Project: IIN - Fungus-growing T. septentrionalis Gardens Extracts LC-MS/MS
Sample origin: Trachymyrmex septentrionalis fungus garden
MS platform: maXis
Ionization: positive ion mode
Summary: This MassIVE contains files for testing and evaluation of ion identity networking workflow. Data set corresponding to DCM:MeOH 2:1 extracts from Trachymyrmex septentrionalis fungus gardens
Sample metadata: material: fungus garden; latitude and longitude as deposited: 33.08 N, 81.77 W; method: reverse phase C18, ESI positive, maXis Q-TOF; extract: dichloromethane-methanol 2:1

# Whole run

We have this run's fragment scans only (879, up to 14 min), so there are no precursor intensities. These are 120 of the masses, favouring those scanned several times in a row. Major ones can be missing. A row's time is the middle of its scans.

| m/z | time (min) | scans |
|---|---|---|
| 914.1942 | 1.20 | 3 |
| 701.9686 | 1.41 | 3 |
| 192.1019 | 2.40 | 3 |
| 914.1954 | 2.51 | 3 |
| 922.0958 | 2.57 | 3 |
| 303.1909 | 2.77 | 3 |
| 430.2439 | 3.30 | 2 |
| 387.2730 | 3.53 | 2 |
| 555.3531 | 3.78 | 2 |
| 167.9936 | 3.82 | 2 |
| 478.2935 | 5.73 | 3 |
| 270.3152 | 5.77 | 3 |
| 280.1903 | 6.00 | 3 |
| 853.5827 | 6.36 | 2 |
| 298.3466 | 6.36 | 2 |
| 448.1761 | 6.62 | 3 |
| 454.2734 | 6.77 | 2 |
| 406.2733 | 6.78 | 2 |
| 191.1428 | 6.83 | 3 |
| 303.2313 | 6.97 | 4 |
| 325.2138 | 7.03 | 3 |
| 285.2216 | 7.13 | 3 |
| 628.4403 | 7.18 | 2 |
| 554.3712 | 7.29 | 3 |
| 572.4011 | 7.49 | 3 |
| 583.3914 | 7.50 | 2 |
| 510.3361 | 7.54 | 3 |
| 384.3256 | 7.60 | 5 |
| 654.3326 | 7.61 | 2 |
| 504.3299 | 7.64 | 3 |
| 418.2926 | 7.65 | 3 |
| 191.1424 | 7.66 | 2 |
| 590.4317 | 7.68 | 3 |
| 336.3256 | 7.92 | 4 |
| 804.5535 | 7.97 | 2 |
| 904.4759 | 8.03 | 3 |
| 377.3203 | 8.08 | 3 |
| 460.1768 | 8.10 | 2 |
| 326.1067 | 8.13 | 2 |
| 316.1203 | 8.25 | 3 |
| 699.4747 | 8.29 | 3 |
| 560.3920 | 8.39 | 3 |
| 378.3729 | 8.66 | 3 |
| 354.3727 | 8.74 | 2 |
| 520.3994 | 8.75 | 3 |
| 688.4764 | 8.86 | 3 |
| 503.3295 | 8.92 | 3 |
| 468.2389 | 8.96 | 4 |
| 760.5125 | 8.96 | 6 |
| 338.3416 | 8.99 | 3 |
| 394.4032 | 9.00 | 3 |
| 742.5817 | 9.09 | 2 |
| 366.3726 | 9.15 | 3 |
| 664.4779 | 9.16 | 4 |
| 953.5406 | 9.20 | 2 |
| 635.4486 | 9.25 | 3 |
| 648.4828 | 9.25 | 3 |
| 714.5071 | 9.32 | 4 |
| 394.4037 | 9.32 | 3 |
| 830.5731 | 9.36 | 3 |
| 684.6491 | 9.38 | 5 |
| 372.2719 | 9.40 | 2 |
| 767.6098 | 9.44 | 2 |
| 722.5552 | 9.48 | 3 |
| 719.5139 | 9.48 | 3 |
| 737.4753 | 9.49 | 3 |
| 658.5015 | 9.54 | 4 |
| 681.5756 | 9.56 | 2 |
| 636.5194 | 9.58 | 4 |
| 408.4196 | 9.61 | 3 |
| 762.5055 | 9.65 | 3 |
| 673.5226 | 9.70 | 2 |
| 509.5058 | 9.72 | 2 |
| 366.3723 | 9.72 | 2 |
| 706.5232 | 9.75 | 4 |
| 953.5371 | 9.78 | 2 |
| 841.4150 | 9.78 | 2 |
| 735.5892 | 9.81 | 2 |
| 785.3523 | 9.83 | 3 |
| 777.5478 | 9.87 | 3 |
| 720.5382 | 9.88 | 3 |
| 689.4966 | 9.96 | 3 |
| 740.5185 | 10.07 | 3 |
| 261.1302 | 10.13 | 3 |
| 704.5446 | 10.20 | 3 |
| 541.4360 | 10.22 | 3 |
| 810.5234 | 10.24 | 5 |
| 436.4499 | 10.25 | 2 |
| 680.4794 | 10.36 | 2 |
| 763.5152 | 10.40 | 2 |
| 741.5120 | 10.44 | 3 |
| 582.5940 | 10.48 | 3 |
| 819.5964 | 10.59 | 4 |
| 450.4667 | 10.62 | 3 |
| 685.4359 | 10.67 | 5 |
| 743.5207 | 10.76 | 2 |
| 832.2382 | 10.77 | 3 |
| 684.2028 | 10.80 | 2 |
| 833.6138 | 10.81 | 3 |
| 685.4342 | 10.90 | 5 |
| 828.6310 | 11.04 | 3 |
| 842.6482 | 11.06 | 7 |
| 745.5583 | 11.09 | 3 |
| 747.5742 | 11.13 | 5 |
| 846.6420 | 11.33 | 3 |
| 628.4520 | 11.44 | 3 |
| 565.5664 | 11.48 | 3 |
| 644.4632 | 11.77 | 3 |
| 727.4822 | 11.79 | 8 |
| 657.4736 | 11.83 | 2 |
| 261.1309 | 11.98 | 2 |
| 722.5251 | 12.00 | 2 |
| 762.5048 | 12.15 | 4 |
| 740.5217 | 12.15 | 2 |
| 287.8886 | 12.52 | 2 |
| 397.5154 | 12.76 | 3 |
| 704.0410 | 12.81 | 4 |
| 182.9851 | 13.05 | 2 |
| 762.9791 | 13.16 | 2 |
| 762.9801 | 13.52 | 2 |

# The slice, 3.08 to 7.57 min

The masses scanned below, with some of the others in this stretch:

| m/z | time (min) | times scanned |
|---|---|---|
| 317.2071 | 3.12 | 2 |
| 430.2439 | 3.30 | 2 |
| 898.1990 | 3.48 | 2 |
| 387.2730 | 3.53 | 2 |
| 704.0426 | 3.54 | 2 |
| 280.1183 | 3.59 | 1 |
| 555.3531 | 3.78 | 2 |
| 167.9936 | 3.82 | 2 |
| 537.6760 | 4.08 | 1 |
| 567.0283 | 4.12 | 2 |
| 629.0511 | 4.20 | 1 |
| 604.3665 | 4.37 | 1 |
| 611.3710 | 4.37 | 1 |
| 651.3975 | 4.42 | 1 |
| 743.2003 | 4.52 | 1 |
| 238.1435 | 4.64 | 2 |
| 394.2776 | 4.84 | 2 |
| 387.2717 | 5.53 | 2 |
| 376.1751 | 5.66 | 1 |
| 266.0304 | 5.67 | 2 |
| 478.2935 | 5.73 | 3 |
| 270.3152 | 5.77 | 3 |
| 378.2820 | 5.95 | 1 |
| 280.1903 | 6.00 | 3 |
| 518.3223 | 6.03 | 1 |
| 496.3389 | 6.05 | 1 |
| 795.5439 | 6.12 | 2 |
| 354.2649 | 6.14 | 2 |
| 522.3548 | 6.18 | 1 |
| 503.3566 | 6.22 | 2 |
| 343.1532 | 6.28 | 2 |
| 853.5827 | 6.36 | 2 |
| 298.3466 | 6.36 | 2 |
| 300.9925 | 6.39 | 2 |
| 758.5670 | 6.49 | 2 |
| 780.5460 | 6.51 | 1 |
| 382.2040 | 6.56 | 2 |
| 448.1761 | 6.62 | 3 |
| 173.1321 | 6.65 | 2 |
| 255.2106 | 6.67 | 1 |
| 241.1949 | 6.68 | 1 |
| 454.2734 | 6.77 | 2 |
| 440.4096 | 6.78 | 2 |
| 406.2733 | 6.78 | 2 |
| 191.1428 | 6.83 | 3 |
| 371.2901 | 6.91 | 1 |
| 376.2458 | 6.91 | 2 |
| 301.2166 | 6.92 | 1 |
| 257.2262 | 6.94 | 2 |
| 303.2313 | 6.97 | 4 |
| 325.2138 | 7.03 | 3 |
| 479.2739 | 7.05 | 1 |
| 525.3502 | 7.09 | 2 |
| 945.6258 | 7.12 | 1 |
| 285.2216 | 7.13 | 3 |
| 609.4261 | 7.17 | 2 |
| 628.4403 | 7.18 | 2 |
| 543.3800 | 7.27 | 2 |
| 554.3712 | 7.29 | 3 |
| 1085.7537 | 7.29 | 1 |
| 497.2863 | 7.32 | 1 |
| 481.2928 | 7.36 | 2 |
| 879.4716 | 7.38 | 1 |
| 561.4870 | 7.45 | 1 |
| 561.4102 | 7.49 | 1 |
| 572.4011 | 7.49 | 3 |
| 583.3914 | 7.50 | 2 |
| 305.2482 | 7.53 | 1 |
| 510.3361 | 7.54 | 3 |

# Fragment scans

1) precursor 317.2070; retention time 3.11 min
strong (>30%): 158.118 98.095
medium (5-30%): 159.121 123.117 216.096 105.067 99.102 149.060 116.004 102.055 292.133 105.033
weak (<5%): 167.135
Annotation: Likely formula C15H28N2O5 ([M+H]+, ion C15H29N2O5+). (p = 0.93). Class: Carboxylic acids and derivatives.
Assigned peaks: 98.095: C6H12N+; 102.055: C4H8NO2+; 105.033: C7H5O+; 123.117: C9H15+ (loss of C6H14N2O5); 149.060: C9H9O2+; 158.118: C8H16NO2+ (loss of C7H13NO3)

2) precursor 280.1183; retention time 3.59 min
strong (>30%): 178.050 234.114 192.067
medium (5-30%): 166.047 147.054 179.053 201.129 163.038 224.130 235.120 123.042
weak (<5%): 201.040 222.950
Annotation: Likely formula C14H17NO5 ([M+H]+, ion C14H18NO5+). (p = 0.98). Class: Carboxylic acids and derivatives.
Chance of each structure for C14H17NO5 [M+H]+: 0.22 CC(C)CC(C(=O)O)N1Cc2c(O)cc(O)cc2C1=O (in silico); 0.78 something else
Assigned peaks: 163.038: C9H7O3+ (loss of C5H11NO2); 178.050: C9H8NO3+ (loss of C5H10O2); 192.067: C10H10NO3+ (loss of C4H8O2); 224.130: C12H18NO3+ (loss of C2O2); 234.114: C13H16NO3+ (loss of CH2O2)

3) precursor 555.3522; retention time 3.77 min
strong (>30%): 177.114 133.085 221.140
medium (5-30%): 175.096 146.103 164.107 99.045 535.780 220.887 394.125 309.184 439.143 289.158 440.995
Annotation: Ion formula probably C30H51O9+. Some main peaks are unassigned, so the spectrum may be mixed.

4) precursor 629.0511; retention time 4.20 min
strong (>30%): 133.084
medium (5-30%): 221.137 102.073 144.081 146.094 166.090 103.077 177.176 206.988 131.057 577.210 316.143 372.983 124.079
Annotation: Low-mass fragments fit 144.081 C10H10N+, 103.077 C5H11O2+.

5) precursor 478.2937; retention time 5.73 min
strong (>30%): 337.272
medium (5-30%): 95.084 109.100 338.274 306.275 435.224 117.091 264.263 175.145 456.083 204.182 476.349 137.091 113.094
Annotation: Ion formula C23H45NO7P+; adduct and structure open. (p = 0.98). Class: Glycerophospholipids.
Assigned peaks: 109.100: C8H13+; 117.091: C6H13O2+; 337.272: C21H37O3+ (loss of C2H8NO4P)

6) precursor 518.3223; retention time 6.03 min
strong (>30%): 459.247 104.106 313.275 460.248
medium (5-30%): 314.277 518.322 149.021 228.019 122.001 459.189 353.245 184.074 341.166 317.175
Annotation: [M+Na]+ of LPC 16:0, C24H50NO7P. (p = 0.91).
Assigned peaks: 104.106: C5H14NO+; 122.001: C2H5NO3P+; 313.275: C19H37O3+; 459.247: C21H41NaO7P+ (loss of C3H9N); 518.322: C24H50NNaO7P+ precursor

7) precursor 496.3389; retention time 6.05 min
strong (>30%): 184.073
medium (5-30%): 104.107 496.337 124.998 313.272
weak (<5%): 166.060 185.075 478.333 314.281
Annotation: Comes out with scan 6, and the two masses fit one molecule, C24H50NO7P, as [M+Na]+ there and [M+H]+ here. Lipid: LPC 16:0 (C24H50NO7P, [M+H]+).
Assigned peaks: 104.107: C5H14NO+; 184.073: C5H15NO4P+; 313.272: C19H37O3+ (loss of C5H14NO4P); 496.337: C24H51NO7P+ precursor

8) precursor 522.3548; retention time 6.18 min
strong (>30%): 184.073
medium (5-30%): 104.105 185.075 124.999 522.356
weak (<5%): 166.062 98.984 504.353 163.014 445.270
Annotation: LPC 18:1, C26H52NO7P, [M+H]+ (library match). Belongs to lysophosphatidylcholine.
Assigned peaks: 98.984: H4O4P+; 124.999: C2H6O4P+; 166.062: C5H13NO3P+; 184.073: C5H15NO4P+; 445.270: C23H42O6P+; 522.356: C26H53NO7P+ precursor

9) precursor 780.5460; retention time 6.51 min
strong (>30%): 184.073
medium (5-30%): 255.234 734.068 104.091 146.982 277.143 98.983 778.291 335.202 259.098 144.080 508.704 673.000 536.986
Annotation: Ion formula C42H80NNaO8P+; adduct and structure open. Another ion of the same compound would help confirm this. (p = 0.93).
Assigned peaks: 144.080: C10H10N+; 146.982: C2H5NaO4P+; 259.098: C15H15O4+; 335.202: C23H27O2+

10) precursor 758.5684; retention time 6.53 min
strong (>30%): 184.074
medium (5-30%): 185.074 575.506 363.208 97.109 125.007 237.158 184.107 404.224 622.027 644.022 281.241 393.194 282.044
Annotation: Fragments are those of a phosphatidylcholine. Mass fits PC 34:2, C42H80NO8P, as [M+H]+. Only the total of carbons and double bonds is known.

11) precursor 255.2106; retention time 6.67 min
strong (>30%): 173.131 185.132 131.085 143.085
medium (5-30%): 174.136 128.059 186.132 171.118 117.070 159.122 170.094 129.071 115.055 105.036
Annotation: Ion formula C19H27+; adduct and structure open. (p = 0.99).
Chance of each structure: 0.31 18-Norabieta-8,11,13-trien-4-ol, CC(C)c1ccc2c(c1)CCC1C(C)(O)CCCC21C as [M+H-H2O]+; 0.06 CC1=CCCC2(C)c3ccc(C(C)C)cc3CCC12 as [M+H]+ (in silico); 0.04 CC1=CCC2(C)c3ccc(C(C)C)cc3CCC2C1 as [M+H]+; 0.59 something else
Assigned peaks: 115.055: C9H7+ (loss of C10H20); 117.070: C9H9+ (loss of C10H18); 129.071: C10H9+ (loss of C9H18); 131.085: C10H11+ (loss of C9H16); 143.085: C11H11+ (loss of C8H16); 171.118: C13H15+ (loss of C6H12); 173.131: C13H17+ (loss of C6H10); 185.132: C14H17+ (loss of C5H10)

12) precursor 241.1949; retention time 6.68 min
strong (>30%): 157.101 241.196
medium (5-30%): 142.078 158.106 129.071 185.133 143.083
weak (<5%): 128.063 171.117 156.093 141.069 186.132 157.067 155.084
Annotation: Ion formula C18H25+; adduct and structure open. (p = 1.00).
Assigned peaks: 129.071: C10H9+ (loss of C8H16); 157.101: C12H13+ (loss of C6H12); 185.133: C14H17+ (loss of C4H8); 241.196: C18H25+ precursor

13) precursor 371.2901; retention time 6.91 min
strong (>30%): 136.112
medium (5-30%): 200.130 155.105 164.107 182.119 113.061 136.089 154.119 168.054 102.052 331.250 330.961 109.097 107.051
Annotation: Ion formula C20H39N2O4+; adduct and structure open. (p = 0.91).
Assigned peaks: 136.112: C9H14N+; 155.105: C9H15O2+; 164.107: C10H14NO+; 182.119: C10H16NO2+ (loss of C10H23NO2)

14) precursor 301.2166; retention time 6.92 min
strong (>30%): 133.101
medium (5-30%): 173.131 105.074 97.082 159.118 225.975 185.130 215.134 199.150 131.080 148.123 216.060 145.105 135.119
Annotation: Ion formula C20H29O2+; adduct and structure open. (p = 0.99). Class: Prenol lipids.
Assigned peaks: 133.101: C10H13+ (loss of C10H16O2); 159.118: C12H15+ (loss of C8H14O2)

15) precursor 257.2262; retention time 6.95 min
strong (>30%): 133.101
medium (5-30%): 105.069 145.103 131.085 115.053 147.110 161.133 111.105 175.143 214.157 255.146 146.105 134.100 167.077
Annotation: Ion formula probably C19H29+. May be an in-source fragment. (p = 0.87).
Assigned peaks: 105.069: C8H9+ (loss of C11H20); 131.085: C10H11+ (loss of C9H18); 133.101: C10H13+ (loss of C9H16); 161.133: C12H17+ (loss of C7H12)

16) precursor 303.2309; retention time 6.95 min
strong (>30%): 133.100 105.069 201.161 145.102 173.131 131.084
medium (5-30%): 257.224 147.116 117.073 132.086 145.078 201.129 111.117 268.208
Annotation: Ion formula C20H31O2+; adduct and structure open. (p = 1.00). Class: Prenol lipids.
Assigned peaks: 105.069: C8H9+ (loss of C12H22O2); 111.117: C8H15+ (loss of C12H16O2); 131.084: C10H11+ (loss of C10H20O2); 133.100: C10H13+ (loss of C10H18O2); 145.102: C11H13+ (loss of C9H18O2); 147.116: C11H15+ (loss of C9H16O2)

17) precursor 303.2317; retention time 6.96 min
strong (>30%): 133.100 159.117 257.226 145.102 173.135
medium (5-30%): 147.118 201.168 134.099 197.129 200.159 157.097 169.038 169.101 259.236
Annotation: Ion formula C20H31O2+; adduct and structure open. Some main peaks are unassigned, so the spectrum may be mixed.

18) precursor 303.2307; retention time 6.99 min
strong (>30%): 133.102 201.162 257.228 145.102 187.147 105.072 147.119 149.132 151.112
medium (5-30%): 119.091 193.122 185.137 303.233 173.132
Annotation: Ion formula C20H31O2+; adduct and structure open. (p = 1.00).
Assigned peaks: 133.102: C10H13+ (loss of C10H18O2); 145.102: C11H13+ (loss of C9H18O2); 149.132: C11H17+ (loss of C9H14O2); 151.112: C10H15O+ (loss of C10H16O); 173.132: C13H17+ (loss of C7H14O2); 187.147: C14H19+ (loss of C6H12O2); 193.122: C12H17O2+ (loss of C8H14); 201.162: C15H21+ (loss of C5H10O2); 257.228: C19H29+ (loss of CH2O2); 303.233: C20H31O2+ precursor

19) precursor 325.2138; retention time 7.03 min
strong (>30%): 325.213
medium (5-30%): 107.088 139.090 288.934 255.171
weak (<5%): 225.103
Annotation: Ion formula C20H30NaO2+; adduct and structure open. Another ion of the same compound would help confirm this.

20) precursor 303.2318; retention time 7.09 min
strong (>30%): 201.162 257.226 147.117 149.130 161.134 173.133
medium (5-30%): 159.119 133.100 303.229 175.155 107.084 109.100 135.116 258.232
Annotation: Ion formula C20H31O2+; adduct and structure open. (p = 1.00).
Assigned peaks: 109.100: C8H13+ (loss of C12H18O2); 133.100: C10H13+ (loss of C10H18O2); 135.116: C10H15+ (loss of C10H16O2); 147.117: C11H15+ (loss of C9H16O2); 161.134: C12H17+ (loss of C8H14O2); 173.133: C13H17+ (loss of C7H14O2); 201.162: C15H21+ (loss of C5H10O2); 257.226: C19H29+ (loss of CH2O2); 303.229: C20H31O2+ precursor

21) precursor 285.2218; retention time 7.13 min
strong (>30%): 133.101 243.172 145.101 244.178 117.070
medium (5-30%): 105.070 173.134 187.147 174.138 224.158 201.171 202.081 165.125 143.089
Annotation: Ion formula probably C20H29O+. Some main peaks are unassigned, so the spectrum may be mixed.

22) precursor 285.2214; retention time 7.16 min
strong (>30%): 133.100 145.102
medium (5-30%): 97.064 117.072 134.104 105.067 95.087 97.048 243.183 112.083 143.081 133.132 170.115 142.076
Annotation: Ion formula probably C20H29O+. (p = 0.87).
Chance of each structure for C20H28O [M+H]+: 0.24 3,4-didehydro retinol, CC(C=CC1=C(C)C=CCC1(C)C)=CC=CC(C)=CCO; 0.76 something else
Assigned peaks: 95.087: C7H11+ (loss of C13H18O); 97.064: C6H9O+ (loss of C14H20); 133.100: C10H13+ (loss of C10H16O); 145.102: C11H13+ (loss of C9H16O)

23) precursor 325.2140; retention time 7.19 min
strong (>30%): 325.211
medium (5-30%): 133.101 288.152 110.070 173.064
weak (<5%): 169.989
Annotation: Ion formula C20H30NaO2+; adduct and structure open. Another ion of the same compound would help confirm this.

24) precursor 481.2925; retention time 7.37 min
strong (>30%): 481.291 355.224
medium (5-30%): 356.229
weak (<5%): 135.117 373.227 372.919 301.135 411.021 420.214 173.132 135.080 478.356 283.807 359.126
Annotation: Likely formula C28H42O5 ([M+Na]+, ion C28H42NaO5+). (p = 0.74).
Assigned peaks: 135.117: C10H15+; 481.291: C28H42NaO5+ precursor

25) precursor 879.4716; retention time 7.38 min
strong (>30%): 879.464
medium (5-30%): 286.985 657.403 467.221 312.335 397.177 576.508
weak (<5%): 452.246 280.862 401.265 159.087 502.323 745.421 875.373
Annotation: Ion formula probably C44H72NaO16+. (p = 0.60).
Assigned peaks: 745.421: C41H61O12+; 879.464: C44H72NaO16+ precursor

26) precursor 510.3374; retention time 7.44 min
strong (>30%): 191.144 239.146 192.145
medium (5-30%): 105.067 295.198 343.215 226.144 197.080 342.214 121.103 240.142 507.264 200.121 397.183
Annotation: Ion formula probably C35H44NO2+. A better scan would help confirm this. Some main peaks are unassigned, so the spectrum may be mixed.

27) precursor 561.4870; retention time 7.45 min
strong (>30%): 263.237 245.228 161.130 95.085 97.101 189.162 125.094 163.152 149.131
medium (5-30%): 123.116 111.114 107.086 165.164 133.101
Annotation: Ion formula C36H65O4+; adduct and structure open. (p = 0.94). Class: Fatty Acyls.
Assigned peaks: 95.085: C7H11+; 97.101: C7H13+; 107.086: C8H11+; 123.116: C9H15+; 133.101: C10H13+; 149.131: C11H17+; 165.164: C12H21+; 245.228: C18H29+; 263.237: C18H31O+

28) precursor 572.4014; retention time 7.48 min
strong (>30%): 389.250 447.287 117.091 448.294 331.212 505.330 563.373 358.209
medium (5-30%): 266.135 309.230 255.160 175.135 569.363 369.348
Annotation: Ion formula probably C27H58NO11+. This spectrum alone may not be enough to confirm it. Some main peaks are unassigned, so the spectrum may be mixed.

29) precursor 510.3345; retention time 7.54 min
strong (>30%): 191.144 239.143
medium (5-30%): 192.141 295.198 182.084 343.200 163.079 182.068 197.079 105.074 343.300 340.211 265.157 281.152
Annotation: Likely formula C35H40O2 ([M+NH4]+, ion C35H44NO2+). A better scan would help confirm this. (p = 0.70).
Assigned peaks: 191.144: C13H19O+; 239.143: C17H19O+; 265.157: C19H21O+; 281.152: C19H21O2+

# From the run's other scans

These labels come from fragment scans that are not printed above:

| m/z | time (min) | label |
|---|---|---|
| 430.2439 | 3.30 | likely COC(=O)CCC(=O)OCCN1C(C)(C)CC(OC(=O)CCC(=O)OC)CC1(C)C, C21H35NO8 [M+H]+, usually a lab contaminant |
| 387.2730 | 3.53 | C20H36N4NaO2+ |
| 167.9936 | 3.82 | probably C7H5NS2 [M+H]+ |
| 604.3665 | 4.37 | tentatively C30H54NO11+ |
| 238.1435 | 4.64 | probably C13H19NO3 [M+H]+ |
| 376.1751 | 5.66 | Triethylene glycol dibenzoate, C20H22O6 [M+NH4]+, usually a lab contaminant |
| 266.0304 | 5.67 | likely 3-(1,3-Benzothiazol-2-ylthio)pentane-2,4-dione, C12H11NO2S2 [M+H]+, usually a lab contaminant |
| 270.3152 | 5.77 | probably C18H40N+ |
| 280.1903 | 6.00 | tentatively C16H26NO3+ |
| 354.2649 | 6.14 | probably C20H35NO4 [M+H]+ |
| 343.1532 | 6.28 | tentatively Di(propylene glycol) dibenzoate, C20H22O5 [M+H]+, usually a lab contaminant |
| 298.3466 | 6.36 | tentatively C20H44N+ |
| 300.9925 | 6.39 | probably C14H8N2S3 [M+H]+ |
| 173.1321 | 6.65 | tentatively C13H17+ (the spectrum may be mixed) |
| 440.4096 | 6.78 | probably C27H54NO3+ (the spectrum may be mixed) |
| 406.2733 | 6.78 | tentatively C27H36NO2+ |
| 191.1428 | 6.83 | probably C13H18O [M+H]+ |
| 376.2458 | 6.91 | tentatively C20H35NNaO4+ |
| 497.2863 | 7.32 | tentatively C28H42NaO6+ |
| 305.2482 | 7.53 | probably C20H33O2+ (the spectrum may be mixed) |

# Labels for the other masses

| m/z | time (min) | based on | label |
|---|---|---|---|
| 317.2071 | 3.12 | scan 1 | probably C15H28N2O5 [M+H]+ |
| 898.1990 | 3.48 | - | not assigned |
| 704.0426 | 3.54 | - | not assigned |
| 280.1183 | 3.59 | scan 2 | probably C14H17NO5 [M+H]+ |
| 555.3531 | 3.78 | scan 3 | tentatively C30H51O9+ (the spectrum may be mixed) |
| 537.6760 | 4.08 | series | likely an ethoxylated polymer, in a series 44.026 Da apart in neutral mass |
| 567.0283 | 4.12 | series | likely an ethoxylated polymer, in a series 44.026 Da apart in neutral mass |
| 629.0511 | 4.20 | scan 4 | not assigned |
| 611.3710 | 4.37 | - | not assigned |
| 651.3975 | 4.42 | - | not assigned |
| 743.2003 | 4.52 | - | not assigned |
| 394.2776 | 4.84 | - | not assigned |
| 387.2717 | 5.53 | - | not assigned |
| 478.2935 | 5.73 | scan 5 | C23H45NO7P+ |
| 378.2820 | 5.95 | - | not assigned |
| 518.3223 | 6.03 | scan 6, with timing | probably [M+Na]+ of the molecule that gives 496.3389 (LPC 16:0) |
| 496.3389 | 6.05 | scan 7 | LPC 16:0, C24H50NO7P [M+H]+ |
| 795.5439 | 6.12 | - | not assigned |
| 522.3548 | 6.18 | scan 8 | putatively LPC 18:1, C26H52NO7P [M+H]+ |
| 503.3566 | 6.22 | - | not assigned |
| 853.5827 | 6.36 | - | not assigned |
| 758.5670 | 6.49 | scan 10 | PC 34:2, C42H80NO8P [M+H]+ |
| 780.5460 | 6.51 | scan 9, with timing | probably [M+Na]+ of the molecule that gives 758.5670 (PC 34:2) |
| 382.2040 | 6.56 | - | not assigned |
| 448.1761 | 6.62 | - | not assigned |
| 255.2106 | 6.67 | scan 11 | C19H27+ |
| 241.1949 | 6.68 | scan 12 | C18H25+ |
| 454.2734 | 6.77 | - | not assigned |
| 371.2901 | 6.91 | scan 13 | C20H39N2O4+ |
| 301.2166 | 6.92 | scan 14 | C20H29O2+ |
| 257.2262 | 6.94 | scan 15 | tentatively C19H29+ |
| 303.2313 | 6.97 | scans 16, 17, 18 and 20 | C20H31O2+ |
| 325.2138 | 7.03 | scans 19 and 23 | probably C20H30NaO2+ |
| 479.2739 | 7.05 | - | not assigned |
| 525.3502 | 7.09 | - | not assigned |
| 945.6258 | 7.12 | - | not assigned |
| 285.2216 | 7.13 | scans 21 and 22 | tentatively C20H29O+ (the spectrum may be mixed) |
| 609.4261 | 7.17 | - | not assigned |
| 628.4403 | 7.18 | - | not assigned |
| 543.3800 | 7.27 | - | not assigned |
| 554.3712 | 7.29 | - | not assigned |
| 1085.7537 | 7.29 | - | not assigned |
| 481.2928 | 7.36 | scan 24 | probably C28H42O5 [M+Na]+ |
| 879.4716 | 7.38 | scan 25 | tentatively C44H72NaO16+ |
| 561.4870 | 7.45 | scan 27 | C36H65O4+ |
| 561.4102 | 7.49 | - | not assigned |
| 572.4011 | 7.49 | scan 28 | tentatively C27H58NO11+ (the spectrum may be mixed) |
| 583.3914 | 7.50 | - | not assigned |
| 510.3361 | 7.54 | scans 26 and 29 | probably C35H40O2 [M+NH4]+ |

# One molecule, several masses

- At 6.05 min, 2 masses probably come from one molecule, LPC 16:0 (C24H50NO7P): 496.3389 [M+H]+ and 518.3223 [M+Na]+.
- At 6.49 min, 2 masses probably come from one molecule, PC 34:2 (C42H80NO8P): 758.5670 [M+H]+ and 780.5460 [M+Na]+.